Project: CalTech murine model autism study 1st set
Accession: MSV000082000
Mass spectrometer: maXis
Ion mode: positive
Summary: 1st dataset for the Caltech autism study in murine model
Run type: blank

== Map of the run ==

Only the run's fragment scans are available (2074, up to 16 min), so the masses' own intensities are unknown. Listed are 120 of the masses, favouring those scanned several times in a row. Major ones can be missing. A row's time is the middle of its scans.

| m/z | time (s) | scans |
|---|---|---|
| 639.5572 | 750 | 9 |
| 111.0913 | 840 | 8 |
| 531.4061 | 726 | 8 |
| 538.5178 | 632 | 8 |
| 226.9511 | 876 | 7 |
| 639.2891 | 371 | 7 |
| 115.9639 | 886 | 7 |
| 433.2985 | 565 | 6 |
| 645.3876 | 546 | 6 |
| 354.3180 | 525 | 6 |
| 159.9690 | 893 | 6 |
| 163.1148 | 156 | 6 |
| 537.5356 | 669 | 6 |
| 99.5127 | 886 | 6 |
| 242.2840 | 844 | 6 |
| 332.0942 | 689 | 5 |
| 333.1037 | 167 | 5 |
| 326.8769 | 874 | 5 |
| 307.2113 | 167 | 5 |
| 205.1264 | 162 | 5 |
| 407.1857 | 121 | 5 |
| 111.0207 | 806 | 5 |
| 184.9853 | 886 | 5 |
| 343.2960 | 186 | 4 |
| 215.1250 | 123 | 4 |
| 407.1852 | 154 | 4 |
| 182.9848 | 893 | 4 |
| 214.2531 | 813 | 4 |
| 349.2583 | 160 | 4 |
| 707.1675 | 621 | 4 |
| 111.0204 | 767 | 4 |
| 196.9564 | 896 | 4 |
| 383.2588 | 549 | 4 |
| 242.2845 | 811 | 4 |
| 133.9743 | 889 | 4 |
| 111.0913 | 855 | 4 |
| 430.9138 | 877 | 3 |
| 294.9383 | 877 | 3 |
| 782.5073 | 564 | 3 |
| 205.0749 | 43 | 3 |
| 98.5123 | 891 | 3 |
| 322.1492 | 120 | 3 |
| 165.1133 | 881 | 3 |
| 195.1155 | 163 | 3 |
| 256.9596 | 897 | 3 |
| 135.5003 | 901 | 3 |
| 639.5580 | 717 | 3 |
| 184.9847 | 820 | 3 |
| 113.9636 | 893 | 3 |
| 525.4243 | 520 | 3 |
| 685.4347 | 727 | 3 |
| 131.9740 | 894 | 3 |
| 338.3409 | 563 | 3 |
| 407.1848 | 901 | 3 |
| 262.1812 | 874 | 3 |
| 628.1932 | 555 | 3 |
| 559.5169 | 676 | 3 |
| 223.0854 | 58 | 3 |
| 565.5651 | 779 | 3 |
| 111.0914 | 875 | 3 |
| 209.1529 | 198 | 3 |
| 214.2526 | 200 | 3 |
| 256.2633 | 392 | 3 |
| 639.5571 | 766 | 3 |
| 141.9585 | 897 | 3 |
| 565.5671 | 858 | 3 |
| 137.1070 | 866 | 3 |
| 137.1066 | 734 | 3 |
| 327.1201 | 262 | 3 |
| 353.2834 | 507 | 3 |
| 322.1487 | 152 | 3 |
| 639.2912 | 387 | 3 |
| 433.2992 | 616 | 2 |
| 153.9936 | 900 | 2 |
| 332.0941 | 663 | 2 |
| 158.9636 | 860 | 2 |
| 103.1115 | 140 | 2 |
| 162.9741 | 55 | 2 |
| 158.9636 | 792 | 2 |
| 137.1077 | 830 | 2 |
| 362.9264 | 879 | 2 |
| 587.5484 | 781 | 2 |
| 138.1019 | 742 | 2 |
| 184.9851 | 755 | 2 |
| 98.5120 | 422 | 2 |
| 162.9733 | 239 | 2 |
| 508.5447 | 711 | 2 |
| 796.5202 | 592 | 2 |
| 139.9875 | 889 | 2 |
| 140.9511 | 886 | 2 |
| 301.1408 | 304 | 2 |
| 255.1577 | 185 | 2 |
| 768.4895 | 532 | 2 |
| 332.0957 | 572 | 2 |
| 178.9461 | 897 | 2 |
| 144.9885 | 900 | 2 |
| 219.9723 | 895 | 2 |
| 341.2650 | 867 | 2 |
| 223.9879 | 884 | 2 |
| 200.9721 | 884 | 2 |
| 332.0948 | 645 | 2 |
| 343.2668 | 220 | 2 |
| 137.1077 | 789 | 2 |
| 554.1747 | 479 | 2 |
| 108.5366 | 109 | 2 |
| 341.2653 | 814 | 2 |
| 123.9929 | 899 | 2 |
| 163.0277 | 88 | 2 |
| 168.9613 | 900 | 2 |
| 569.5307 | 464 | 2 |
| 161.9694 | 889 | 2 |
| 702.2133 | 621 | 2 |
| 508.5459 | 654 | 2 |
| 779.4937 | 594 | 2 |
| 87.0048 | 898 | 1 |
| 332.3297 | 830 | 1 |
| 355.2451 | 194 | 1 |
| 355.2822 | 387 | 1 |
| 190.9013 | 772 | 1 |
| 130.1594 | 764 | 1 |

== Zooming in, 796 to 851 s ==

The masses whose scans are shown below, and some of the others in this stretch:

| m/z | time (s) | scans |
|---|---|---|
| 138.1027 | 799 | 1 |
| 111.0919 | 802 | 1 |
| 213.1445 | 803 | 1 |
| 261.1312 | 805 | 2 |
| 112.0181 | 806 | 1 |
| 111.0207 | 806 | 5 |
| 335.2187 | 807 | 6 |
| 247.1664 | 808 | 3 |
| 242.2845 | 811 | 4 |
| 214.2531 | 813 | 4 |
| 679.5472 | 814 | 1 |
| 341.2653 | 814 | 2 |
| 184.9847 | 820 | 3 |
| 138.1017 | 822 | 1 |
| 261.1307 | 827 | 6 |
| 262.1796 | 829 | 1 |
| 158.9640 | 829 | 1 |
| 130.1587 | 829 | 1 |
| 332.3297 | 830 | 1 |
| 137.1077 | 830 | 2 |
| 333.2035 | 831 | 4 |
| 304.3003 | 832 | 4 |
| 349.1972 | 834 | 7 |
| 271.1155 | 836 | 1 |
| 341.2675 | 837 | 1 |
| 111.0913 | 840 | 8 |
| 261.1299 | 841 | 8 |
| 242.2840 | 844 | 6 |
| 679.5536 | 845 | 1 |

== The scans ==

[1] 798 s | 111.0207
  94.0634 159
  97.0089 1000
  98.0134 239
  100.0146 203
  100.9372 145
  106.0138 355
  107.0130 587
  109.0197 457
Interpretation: Best ion formula, uncertain: C2H8O3P+. A better scan would help confirm this.

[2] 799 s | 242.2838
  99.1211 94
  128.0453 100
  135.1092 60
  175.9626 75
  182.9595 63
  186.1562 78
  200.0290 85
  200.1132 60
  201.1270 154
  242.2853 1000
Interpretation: Best ion formula, uncertain: C16H36N+.

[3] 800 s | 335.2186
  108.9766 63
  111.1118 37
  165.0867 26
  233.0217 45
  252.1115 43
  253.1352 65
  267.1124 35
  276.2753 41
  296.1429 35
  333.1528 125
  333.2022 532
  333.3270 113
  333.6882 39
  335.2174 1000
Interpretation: Best ion formula, uncertain: C18H32NaO4+.

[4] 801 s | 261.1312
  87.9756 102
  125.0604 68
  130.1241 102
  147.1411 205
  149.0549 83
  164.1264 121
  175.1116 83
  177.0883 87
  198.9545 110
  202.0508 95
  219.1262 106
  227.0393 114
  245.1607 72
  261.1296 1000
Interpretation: Unassigned.

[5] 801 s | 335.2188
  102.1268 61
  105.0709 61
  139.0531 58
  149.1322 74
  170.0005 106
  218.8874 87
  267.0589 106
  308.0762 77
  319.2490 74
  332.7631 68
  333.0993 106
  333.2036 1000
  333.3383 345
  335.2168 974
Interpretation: Best ion formula, uncertain: C18H32NaO4+.

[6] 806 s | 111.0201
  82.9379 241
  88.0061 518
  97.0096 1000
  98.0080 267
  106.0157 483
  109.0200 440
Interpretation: Best ion formula, uncertain: C2H8O3P+. A better scan would help confirm this.

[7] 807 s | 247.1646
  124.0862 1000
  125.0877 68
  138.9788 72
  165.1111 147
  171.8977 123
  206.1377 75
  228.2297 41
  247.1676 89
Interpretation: Best ion formula, uncertain: C12H19N6+. A better scan would help confirm this.
Fragment ions:
  247.1676 = C12H19N6+ precursor
  206.1377 = C10H16N5+
  124.0862 = C6H10N3+

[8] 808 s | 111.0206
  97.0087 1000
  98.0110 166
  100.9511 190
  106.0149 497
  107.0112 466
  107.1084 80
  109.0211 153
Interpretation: Best ion formula, uncertain: C2H8O3P+. A better scan would help confirm this.

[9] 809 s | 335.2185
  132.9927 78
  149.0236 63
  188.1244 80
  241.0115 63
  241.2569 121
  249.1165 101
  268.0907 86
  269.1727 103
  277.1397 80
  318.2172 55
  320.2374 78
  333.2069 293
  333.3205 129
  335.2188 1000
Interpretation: Best ion formula, uncertain: C18H32NaO4+. A better scan would help confirm this.

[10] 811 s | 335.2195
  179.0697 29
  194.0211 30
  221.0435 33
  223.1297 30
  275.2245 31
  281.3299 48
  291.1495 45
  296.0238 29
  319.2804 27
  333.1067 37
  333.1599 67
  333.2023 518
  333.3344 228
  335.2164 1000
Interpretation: Best ion formula, uncertain: C18H32NaO4+.

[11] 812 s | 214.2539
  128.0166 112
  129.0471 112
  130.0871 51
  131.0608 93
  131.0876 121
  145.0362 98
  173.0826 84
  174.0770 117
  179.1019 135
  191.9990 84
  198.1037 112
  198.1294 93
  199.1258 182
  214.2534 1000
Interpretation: Best ion formula, uncertain: C14H32N+. A better scan would help confirm this.

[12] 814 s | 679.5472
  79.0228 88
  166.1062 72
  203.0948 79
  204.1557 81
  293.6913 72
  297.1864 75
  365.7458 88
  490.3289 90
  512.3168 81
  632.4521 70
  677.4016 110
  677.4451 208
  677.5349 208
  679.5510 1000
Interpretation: Unknown.

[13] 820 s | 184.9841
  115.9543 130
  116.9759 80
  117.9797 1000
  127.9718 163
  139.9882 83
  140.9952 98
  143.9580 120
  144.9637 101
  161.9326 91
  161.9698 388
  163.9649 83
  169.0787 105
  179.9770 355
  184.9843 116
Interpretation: Reads as inorganic or metal-containing ion.

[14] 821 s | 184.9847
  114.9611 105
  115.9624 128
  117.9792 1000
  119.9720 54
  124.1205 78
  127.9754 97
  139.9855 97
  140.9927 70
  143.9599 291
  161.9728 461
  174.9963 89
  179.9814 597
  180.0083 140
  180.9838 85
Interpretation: Reads as inorganic or metal-containing ion.

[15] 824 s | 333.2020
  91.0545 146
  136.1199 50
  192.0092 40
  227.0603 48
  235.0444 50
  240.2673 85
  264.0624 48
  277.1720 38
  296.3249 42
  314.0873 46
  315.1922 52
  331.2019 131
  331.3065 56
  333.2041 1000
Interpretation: Precursor loses H2O to 315.1922. By mass alone: 91.0545 C7H7+.

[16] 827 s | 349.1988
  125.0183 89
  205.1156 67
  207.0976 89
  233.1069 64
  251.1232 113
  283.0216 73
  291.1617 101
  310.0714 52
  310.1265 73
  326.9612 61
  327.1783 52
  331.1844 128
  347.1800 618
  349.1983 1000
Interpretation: Formula candidates: C15H29N2O7+ 0.13.

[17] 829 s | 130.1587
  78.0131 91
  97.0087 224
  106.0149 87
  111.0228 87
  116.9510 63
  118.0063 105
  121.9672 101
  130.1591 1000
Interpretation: Best ion formula, uncertain: C8H20N+.

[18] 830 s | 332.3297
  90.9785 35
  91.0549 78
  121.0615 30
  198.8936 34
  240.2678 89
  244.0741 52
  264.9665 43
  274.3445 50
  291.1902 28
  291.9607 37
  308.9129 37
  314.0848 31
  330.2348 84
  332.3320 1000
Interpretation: Benzyl-dimethyl-tetradecylammonium, CCCCCCCCCCCCCC[N+](C)(C)Cc1ccccc1 or a close isomer (C23H42N, [M]+).

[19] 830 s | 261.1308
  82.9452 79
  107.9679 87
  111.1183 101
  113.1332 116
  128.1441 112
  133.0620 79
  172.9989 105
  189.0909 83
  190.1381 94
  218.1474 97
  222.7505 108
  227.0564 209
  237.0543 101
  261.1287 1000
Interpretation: Unknown.

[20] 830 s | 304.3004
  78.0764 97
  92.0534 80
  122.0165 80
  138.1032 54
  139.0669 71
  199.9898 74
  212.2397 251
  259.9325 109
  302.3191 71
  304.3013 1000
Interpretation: Best ion formula, uncertain: C21H38N+.

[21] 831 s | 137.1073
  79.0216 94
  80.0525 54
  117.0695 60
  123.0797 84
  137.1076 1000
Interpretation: Best ion formula, uncertain: C8H13N2+.

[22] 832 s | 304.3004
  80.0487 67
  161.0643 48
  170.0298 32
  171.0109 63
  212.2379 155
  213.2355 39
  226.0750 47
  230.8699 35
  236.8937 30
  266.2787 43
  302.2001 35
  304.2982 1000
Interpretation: The ion is C21H38N+.

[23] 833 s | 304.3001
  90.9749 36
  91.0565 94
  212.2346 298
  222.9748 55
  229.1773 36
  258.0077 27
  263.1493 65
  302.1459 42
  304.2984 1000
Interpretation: The ion is C21H38N+. A better scan would help confirm this.

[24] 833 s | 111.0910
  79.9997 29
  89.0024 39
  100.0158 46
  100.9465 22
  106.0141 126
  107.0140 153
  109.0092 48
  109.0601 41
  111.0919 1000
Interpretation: Best ion formula, uncertain: C6H11N2+. A better scan would help confirm this.

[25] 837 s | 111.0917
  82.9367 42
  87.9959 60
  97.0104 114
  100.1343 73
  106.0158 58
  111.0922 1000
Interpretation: Best ion formula, uncertain: C6H11N2+.

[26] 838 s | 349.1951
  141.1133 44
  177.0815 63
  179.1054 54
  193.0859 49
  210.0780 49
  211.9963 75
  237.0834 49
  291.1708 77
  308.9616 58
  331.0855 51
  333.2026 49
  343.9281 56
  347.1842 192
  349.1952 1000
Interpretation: Not annotated.

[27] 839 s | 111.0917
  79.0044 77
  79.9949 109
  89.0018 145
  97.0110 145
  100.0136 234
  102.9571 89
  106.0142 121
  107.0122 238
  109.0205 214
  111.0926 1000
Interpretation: Best ion formula, uncertain: C6H11N2+.

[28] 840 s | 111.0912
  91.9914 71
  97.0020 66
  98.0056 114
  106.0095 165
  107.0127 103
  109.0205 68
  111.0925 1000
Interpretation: Best ion formula, uncertain: C6H11N2+.

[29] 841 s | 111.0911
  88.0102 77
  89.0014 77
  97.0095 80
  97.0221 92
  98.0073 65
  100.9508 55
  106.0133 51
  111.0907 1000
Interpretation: Best ion formula, uncertain: C6H11N2+.

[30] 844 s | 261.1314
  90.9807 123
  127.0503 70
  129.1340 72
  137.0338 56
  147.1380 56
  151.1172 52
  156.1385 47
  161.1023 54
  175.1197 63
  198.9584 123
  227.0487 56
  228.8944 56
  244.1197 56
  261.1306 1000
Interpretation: By mass alone: 156.1385 C9H18NO+, 147.1380 C8H19O2+.

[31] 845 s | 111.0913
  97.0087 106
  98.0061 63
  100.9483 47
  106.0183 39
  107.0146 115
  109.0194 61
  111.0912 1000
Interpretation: Best ion formula, uncertain: C6H11N2+.

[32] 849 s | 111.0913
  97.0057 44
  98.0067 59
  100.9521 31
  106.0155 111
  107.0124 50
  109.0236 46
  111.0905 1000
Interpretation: Best ion formula, uncertain: C6H11N2+.

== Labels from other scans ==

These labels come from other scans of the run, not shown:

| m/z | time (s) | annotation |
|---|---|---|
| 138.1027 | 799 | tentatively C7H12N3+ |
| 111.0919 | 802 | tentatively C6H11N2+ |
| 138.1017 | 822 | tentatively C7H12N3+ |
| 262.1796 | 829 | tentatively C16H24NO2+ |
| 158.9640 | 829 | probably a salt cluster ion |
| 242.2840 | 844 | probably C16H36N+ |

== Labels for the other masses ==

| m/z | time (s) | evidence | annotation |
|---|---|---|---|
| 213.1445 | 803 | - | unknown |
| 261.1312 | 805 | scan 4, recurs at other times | unknown (perhaps background, or a peak's tail) |
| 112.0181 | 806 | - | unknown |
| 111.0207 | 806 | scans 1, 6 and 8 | tentatively C2H8O3P+ |
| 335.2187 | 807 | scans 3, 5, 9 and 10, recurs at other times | tentatively C18H32NaO4+ (perhaps background, or a peak's tail) |
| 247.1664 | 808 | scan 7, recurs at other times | tentatively C12H19N6+ (perhaps background, or a peak's tail) |
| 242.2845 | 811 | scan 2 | tentatively C16H36N+ |
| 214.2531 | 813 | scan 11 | tentatively C14H32N+ |
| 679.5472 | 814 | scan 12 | unknown |
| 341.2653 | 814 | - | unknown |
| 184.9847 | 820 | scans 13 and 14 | probably an inorganic or metal-containing ion |
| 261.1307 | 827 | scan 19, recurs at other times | unknown (perhaps background, or a peak's tail) |
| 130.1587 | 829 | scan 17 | tentatively C8H20N+ |
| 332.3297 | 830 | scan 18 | likely Benzyl-dimethyl-tetradecylammonium or an isomer, C23H42N [M]+, usually a lab contaminant |
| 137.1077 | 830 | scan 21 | tentatively C8H13N2+ |
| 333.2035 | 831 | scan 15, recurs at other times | unknown (perhaps background, or a peak's tail) |
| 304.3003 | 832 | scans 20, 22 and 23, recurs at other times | tentatively C21H38N+ (perhaps background, or a peak's tail) |
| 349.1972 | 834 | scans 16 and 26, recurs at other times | unknown (perhaps background, or a peak's tail) |
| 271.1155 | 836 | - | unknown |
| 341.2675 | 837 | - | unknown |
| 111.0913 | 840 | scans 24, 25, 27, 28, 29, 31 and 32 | tentatively C6H11N2+ |
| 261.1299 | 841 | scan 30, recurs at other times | unknown (perhaps background, or a peak's tail) |
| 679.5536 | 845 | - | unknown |